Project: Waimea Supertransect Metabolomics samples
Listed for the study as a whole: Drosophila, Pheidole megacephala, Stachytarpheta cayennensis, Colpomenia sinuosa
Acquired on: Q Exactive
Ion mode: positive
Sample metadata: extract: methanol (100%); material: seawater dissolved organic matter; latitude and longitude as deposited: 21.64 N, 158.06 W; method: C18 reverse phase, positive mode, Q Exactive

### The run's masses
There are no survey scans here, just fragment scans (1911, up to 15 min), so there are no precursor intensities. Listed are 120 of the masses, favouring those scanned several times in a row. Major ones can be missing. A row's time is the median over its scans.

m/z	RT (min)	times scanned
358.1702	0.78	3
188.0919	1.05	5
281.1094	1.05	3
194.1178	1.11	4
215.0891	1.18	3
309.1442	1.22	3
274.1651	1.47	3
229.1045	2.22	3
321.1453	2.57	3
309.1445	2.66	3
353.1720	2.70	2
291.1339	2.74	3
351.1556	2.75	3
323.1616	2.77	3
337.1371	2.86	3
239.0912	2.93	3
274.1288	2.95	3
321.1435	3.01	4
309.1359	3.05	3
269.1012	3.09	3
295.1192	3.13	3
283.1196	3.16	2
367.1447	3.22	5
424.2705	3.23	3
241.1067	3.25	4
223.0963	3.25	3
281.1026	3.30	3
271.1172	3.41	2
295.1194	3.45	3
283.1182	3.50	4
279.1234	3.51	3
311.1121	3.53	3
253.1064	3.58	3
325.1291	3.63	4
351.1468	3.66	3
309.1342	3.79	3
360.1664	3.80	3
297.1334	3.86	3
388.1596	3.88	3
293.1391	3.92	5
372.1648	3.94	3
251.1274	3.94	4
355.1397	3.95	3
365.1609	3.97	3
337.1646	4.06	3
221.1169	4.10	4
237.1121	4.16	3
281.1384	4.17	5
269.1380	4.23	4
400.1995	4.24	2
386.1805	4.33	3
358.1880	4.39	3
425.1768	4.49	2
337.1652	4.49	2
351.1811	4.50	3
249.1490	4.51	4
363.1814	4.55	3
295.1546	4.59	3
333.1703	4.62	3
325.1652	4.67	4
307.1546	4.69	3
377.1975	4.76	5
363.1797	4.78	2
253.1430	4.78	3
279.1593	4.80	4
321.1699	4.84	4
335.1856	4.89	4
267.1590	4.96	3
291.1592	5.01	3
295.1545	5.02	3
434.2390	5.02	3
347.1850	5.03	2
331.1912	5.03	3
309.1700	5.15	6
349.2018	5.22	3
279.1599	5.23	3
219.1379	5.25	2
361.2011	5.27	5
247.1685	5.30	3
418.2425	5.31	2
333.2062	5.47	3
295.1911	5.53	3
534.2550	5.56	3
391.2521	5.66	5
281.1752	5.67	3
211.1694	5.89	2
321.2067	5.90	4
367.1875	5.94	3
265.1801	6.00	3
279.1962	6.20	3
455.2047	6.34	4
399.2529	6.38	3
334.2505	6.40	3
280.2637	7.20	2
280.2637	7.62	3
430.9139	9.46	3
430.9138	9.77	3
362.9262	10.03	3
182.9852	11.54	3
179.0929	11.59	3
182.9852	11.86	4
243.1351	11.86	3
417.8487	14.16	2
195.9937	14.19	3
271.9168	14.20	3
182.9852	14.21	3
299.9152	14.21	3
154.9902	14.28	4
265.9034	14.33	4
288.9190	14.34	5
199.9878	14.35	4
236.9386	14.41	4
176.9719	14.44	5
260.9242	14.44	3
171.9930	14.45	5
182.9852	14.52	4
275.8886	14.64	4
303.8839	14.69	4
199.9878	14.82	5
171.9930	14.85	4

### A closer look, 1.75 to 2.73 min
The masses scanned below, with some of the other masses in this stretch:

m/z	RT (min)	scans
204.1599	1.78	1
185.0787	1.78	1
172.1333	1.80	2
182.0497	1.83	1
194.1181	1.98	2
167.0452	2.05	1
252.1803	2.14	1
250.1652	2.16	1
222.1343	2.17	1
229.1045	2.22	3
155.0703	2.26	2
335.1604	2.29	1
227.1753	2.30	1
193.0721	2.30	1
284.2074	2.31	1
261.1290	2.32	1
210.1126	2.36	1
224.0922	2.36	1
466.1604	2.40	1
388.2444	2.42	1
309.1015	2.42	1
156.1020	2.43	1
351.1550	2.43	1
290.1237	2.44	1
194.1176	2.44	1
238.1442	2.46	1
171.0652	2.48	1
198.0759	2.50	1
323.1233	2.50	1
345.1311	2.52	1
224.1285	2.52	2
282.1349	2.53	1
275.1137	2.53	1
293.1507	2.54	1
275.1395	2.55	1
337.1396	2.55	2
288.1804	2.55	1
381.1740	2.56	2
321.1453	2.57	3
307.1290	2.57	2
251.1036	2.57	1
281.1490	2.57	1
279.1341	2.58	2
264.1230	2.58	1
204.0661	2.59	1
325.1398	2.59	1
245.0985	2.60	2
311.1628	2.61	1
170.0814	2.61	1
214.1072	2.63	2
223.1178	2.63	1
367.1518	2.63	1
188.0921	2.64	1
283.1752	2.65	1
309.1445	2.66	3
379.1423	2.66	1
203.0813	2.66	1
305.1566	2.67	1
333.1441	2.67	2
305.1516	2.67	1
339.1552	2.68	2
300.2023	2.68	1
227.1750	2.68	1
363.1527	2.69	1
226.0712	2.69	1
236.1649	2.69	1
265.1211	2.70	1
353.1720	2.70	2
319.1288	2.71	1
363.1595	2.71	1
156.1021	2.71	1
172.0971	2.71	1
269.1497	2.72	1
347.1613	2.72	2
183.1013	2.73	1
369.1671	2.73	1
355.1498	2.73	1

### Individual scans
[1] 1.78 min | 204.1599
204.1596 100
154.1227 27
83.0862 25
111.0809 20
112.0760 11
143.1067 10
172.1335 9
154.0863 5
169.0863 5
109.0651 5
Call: Fragment formulas: 172.1335 C9H18NO2+, 154.1227 C9H16NO+, 143.1067 C8H15O2+, 112.0760 C6H10NO+, 111.0809 C7H11O+, 83.0862 C6H11+. Composition C10H22NO3+; not identified further.

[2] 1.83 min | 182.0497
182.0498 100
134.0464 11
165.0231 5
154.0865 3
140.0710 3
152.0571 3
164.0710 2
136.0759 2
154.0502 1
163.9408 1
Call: C6H8N5S+; most likely C6H7N5S as [M+H]+. No structure assigned.
Candidates for C6H7N5S [M+H]+, with the chance of each:
- 6-Methylthioguanine, CSc1nc(N)nc2[nH]cnc12 0.36
- 2-methylsulfanyl-7H-purin-6-amine, CSc1nc(N)c2[nH]cnc2n1 0.08
- none of these 0.56

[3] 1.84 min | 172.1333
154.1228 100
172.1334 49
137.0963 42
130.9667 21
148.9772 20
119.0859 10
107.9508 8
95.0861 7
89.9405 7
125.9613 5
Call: Level 3: C9H17NO2 | [M+H]+ | gabapentin or isomer | NCC1(CC(=O)O)CCCCC1. (Carboxylic acids and derivatives)

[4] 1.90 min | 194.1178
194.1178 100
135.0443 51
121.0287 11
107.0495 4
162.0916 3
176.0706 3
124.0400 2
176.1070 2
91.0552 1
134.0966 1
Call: Fragment formulas: 135.0443 C8H7O2+, 121.0287 C7H5O2+. Composition C11H16NO2+; not identified further.

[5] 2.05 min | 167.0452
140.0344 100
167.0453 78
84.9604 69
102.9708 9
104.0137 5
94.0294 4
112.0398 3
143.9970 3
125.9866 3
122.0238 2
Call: C7H7N2O3+; most likely C7H6N2O3 as [M+H]+. No structure assigned. Likely class: Pyridines and derivatives.
Candidates for C7H6N2O3 [M+H]+, with the chance of each:
- 6-carbamoylpyridine-2-carboxylic acid, NC(=O)c1cccc(C(=O)O)n1 0.12
- 2-carbamoylpyridine-4-carboxylic acid, NC(=O)c1cc(C(=O)O)ccn1 0.08
- none of these 0.80

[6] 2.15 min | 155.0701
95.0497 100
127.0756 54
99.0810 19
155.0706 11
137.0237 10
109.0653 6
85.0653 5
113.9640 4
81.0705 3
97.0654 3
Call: Fragments: 127.0756 C7H11O2+, 95.0497 C6H7O+. Composition C8H11O3+; not identified further.

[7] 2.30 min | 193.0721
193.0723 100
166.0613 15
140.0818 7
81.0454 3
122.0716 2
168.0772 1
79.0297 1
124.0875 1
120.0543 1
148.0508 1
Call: Assigned product ions: 166.0613 C7H8N3O2+, 122.0716 C6H8N3+, 81.0454 C4H5N2+. Composition C8H9N4O2+; not identified further.
Candidates for C8H8N4O2 [M+H]+, with the chance of each:
- 6,7-dimethyl-1H-pteridine-2,4-dione, Cc1nc2[nH]c(=O)[nH]c(=O)c2nc1C 0.23
- 7,8-dimethylpteridine-2,4-dione, Cc1cnc2c(=O)[nH]c(=O)nc-2n1C 0.16
- 1,6-dimethylpteridine-2,4-dione, Cc1cnc2c(n1)c(=O)[nH]c(=O)n2C 0.03
- Cc1cn(C)c2nc(=O)[nH]c(=O)c-2n1 (in silico) 0.03
- none of these 0.55

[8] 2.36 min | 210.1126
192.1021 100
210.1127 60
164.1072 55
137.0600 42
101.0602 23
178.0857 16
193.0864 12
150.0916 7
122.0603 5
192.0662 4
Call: Peaks explained: 192.1021 C11H14NO2+, 164.1072 C10H14NO+, 137.0600 C8H9O2+. C11H16NO3+; most likely C11H15NO3 as [M+H]+. No structure assigned.

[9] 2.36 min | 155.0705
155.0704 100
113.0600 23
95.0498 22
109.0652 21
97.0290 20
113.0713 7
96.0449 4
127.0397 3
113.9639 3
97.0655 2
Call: Fragments: 127.0397 C6H7O3+, 113.0600 C6H9O2+, 109.0652 C7H9O+, 97.0655 C6H9O+, 97.0290 C5H5O2+, 95.0498 C6H7O+. Composition C8H11O3+; not identified further.

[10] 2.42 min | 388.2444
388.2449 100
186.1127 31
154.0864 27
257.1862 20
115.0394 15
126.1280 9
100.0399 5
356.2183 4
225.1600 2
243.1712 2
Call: Assigned ions: 257.1862 C13H25N2O3+, 186.1127 C9H16NO3+, 154.0864 C8H12NO2+, 126.1280 C8H16N+, 115.0394 C5H7O3+, 100.0399 C4H6NO2+. Composition C18H34N3O6+; not identified further.

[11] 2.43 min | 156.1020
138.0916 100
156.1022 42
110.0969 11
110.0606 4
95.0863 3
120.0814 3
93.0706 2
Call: C8H14NO2+; most likely C8H13NO2 as [M+H]+. No structure assigned.

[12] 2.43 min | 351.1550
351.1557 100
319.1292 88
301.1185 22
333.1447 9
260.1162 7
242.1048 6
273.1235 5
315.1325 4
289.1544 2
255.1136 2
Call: Fragments: 333.1447 C17H21N2O5+, 319.1292 C16H19N2O5+, 301.1185 C16H17N2O4+, 273.1235 C15H17N2O3+. C17H23N2O6+; most likely C17H22N2O6 as [M+H]+. No structure assigned.

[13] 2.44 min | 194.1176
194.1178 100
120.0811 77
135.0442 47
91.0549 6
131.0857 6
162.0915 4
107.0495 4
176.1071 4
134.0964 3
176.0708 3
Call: Fragment formulas: 162.0915 C10H12NO+, 135.0442 C8H7O2+, 131.0857 C10H11+, 120.0811 C8H10N+, 107.0495 C7H7O+, 91.0549 C7H7+. Composition C11H16NO2+; not identified further.

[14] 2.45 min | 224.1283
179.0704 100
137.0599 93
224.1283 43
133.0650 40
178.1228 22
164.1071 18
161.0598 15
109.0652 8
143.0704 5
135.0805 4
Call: Fragment formulas: 179.0704 C10H11O3+, 178.1228 C11H16NO+, 137.0599 C8H9O2+, 133.0650 C9H9O+. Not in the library, but it fragments like 2-amino-3-(4-methoxyphenyl)propanoic acid (COc1ccc(CC(N)C(=O)O)cc1) offset by +28.0313 = +C2H4. (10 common, 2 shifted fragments) Formula C12H17NO3, [M+H]+. Treat the relationship as a lead only.

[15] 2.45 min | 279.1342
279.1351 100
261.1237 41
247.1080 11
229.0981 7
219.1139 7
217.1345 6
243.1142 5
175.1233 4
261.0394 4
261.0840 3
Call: Fragment formulas: 261.1237 C14H17N2O3+, 247.1080 C13H15N2O3+, 243.1142 C14H15N2O2+, 229.0981 C13H13N2O2+, 219.1139 C12H15N2O2+, 217.1345 C13H17N2O+. C14H19N2O4+; most likely C14H18N2O4 as [M+H]+. No structure assigned.

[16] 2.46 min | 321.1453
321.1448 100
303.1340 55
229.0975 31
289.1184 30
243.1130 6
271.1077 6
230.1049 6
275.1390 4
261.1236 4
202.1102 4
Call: Peaks explained: 303.1340 C16H19N2O4+, 289.1184 C15H17N2O4+, 229.0975 C13H13N2O2+. Composition C16H21N2O5+; not identified further.

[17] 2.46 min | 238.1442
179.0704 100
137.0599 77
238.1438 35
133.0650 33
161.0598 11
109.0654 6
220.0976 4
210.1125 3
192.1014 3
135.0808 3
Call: Fragment formulas: 179.0704 C10H11O3+, 137.0599 C8H9O2+. Composition C13H20NO3+; not identified further. Likely class: Carboxylic acids and derivatives.

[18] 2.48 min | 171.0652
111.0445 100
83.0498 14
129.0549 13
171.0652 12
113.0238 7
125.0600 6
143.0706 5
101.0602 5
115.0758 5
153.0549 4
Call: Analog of mesifurane (COC1=C(C)OC(C)C1=O); mass difference +27.9949, +CO. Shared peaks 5, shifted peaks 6. So [M+H]+ of C8H10O4. The link is tentative.

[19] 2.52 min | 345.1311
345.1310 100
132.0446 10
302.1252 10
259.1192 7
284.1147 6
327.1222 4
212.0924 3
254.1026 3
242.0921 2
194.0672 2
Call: Mass differences fit H2O to 327.1222. Fragments: 327.1222 C15H15N6O3+, 302.1252 C14H16N5O3+, 284.1147 C14H14N5O2+, 259.1192 C13H15N4O2+, 212.0924 C10H14NO4+, 132.0446 C8H6NO+. Ion formula probably C15H17N6O4+.

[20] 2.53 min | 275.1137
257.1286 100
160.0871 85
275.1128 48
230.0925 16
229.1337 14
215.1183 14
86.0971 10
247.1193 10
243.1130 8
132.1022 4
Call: Mass differences fit CH3NO to 230.0925. Fragments with one fitting formula: 160.0871 C9H10N3+, 86.0971 C5H12N+. No formula scored well. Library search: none.

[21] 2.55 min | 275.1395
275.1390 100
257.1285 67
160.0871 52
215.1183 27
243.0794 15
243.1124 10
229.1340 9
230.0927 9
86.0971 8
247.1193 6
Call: Assigned product ions: 257.1285 C15H17N2O2+, 229.1340 C14H17N2O+, 215.1183 C13H15N2O+, 86.0971 C5H12N+. Composition C15H19N2O3+; not identified further.

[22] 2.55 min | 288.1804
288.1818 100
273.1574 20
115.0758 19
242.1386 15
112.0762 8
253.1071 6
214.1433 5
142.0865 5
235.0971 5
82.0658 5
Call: Mass differences fit C2H6O to 242.1386. Fragments: 242.1386 C12H20NO4+, 142.0865 C7H12NO2+, 115.0758 C6H11O2+, 112.0762 C6H10NO+. Ion formula probably C14H26NO5+.

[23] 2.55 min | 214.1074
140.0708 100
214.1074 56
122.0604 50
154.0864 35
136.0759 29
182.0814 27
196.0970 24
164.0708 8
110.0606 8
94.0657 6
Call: Peaks explained: 154.0864 C8H12NO2+, 140.0708 C7H10NO2+, 136.0759 C8H10NO+, 122.0604 C7H8NO+. C10H16NO4+; most likely C10H15NO4 as [M+H]+. No structure assigned.

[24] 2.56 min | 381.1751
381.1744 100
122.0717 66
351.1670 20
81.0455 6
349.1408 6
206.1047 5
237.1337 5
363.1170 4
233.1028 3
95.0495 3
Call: Mass differences fit CH2O to 351.1670. Fragments with one fitting formula: 122.0717 C6H8N3+, 81.0455 C4H5N2+. No formula scored well. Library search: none.

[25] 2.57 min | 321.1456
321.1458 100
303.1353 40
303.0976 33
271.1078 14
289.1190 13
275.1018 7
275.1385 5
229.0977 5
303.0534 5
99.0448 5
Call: Assigned ions: 303.1353 C16H19N2O4+, 289.1190 C15H17N2O4+, 271.1078 C15H15N2O3+, 229.0977 C13H13N2O2+, 99.0448 C5H7O2+. Composition C16H21N2O5+; not identified further.

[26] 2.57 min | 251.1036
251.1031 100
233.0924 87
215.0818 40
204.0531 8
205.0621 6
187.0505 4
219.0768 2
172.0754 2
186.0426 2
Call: Assigned product ions: 233.0924 C12H13N2O3+, 215.0818 C12H11N2O2+. C12H15N2O4+; most likely C12H14N2O4 as [M+H]+. No structure assigned.

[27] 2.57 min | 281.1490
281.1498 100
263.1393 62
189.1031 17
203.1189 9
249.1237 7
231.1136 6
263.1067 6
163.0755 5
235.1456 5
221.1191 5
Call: Mass differences fit H2O to 263.1393, CH4O to 249.1237. Composition C14H21N2O4+; not identified further. This scan alone may not settle the call.

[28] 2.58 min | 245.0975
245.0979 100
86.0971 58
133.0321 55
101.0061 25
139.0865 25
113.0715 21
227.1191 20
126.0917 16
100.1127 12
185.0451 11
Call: Fragments with one fitting formula: 126.0917 C7H12NO+, 113.0715 C5H9N2O+, 100.1127 C6H14N+, 86.0971 C5H12N+. No formula scored well. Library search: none.

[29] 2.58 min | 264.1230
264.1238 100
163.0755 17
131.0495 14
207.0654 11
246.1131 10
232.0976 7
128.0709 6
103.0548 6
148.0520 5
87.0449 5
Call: Mass differences fit H2O to 246.1131, CH4O to 232.0976. Ion formula probably C14H18NO4+. The call may need more than this one scan.

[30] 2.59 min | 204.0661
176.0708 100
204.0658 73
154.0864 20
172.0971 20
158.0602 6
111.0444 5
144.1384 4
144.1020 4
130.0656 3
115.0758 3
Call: Mass differences fit CO to 176.0708. Fragment formulas: 176.0708 C10H10NO2+, 158.0602 C10H8NO+, 111.0444 C6H7O2+. C11H10NO3+; most likely C11H9NO3 as [M+H]+. No structure assigned.

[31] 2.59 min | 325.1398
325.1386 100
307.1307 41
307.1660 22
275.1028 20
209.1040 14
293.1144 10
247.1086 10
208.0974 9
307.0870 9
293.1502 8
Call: Mass differences fit H2O to 307.1307, CH4O to 293.1144. No formula scored well. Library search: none.

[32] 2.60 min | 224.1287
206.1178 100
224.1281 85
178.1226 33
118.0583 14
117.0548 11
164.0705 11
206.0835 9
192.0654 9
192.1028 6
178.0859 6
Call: Fragment formulas: 206.1178 C12H16NO2+, 178.1226 C11H16NO+, 164.0705 C9H10NO2+, 117.0548 C5H9O3+. Composition C12H18NO3+; not identified further.

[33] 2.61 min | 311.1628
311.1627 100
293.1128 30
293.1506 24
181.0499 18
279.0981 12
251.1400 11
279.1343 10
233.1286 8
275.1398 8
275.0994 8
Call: No formula scored well. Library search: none.

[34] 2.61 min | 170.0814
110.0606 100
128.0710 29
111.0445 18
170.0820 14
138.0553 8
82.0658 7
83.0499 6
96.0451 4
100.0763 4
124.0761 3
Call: Peaks explained: 138.0553 C7H8NO2+, 128.0710 C6H10NO2+, 111.0445 C6H7O2+, 110.0606 C6H8NO+. Composition C8H12NO3+; not identified further.

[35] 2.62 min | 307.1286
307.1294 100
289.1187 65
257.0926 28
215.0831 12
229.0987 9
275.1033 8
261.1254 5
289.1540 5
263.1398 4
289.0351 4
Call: Peaks explained: 289.1187 C15H17N2O4+, 257.0926 C14H13N2O3+, 215.0831 C12H11N2O2+. Composition C15H19N2O5+; not identified further.

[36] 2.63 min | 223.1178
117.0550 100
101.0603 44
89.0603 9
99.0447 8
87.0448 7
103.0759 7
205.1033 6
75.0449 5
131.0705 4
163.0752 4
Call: Fragments: 117.0550 C5H9O3+, 101.0603 C5H9O2+, 89.0603 C4H9O2+. C9H19O6+; most likely C9H18O6 as [M+H]+. No structure assigned.

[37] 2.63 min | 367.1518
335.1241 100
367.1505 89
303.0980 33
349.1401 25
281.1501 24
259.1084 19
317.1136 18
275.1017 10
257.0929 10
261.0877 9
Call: Fragment formulas: 349.1401 C17H21N2O6+, 335.1241 C16H19N2O6+, 303.0980 C15H15N2O5+, 281.1501 C14H21N2O4+. C17H23N2O7+; most likely C17H22N2O7 as [M+H]+. No structure assigned.

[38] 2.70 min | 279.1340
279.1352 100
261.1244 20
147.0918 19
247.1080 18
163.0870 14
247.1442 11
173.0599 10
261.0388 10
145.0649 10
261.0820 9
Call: Peaks explained: 261.1244 C14H17N2O3+, 247.1080 C13H15N2O3+, 163.0870 C9H11N2O+, 147.0918 C9H11N2+. Ion formula probably C14H19N2O4+.

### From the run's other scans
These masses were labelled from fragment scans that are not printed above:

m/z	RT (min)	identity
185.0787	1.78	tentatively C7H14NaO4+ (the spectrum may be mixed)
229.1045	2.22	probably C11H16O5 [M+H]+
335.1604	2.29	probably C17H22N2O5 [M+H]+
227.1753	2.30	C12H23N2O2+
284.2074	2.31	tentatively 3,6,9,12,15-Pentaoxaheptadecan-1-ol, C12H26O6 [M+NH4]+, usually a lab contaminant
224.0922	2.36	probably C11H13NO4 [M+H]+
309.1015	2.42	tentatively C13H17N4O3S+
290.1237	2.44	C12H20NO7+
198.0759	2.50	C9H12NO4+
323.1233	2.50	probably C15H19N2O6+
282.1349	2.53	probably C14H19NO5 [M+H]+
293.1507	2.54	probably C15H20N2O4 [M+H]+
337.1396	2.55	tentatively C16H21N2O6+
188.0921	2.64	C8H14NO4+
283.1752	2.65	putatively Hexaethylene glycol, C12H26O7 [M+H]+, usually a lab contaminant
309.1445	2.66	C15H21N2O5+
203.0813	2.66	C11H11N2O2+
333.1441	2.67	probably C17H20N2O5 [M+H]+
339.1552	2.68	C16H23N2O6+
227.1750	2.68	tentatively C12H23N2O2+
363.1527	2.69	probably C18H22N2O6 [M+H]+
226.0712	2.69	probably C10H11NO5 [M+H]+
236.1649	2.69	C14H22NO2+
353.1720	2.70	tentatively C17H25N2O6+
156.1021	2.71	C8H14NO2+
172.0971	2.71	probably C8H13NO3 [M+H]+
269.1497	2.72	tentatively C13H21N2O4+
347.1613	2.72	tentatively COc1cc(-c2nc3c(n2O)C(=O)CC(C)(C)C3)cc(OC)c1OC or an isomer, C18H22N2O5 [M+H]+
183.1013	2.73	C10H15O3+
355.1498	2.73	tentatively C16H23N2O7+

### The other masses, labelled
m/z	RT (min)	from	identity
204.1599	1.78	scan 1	C10H22NO3+
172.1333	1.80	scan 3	tentatively gabapentin or an isomer, C9H17NO2 [M+H]+
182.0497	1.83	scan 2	probably C6H7N5S [M+H]+
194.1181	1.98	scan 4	C11H16NO2+
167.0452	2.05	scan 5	probably C7H6N2O3 [M+H]+
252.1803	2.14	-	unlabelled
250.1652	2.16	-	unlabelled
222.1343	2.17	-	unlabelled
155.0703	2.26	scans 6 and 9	C8H11O3+
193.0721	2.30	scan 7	C8H9N4O2+
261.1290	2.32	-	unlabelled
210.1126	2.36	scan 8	probably C11H15NO3 [M+H]+
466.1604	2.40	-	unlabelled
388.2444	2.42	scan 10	C18H34N3O6+
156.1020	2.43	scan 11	probably C8H13NO2 [M+H]+
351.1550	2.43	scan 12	probably C17H22N2O6 [M+H]+
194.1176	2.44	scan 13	C11H16NO2+
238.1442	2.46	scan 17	C13H20NO3+
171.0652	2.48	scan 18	probably C8H10O4 [M+H]+
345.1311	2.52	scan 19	tentatively C15H17N6O4+
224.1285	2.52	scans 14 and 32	probably C12H17NO3 [M+H]+
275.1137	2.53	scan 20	unlabelled
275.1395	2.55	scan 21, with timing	probably [M+H-H2O]+ of the molecule that gives 293.1507 (C15H20N2O4)
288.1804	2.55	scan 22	tentatively C14H26NO5+
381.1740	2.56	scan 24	unlabelled
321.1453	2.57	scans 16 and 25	C16H21N2O5+
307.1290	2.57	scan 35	C15H19N2O5+
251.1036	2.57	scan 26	probably C12H14N2O4 [M+H]+
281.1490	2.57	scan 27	probably C14H21N2O4+
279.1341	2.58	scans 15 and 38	probably C14H18N2O4 [M+H]+
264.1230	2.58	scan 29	tentatively C14H18NO4+
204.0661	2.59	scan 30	probably C11H9NO3 [M+H]+
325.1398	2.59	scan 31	unlabelled
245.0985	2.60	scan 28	unlabelled
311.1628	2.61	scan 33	unlabelled
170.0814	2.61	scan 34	C8H12NO3+
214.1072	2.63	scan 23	probably C10H15NO4 [M+H]+
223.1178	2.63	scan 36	probably C9H18O6 [M+H]+
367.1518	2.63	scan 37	probably C17H22N2O7 [M+H]+
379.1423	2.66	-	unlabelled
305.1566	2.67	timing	probably [M+Na]+ of the molecule that gives 283.1752 (putatively Hexaethylene glycol), usually a lab contaminant
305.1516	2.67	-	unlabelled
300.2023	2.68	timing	probably [M+NH4]+ of the molecule that gives 283.1752 (putatively Hexaethylene glycol), usually a lab contaminant
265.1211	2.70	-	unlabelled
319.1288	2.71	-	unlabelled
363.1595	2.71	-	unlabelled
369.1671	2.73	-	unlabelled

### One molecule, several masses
- At 2.54 min, 2 masses probably come from one molecule, C15H20N2O4: 293.1507 [M+H]+ and 275.1395 [M+H-H2O]+.
- At 2.65 min, 3 masses probably come from one molecule, putatively Hexaethylene glycol (C12H26O7), usually a lab contaminant: 283.1752 [M+H]+, 305.1566 [M+Na]+ and 300.2023 [M+NH4]+.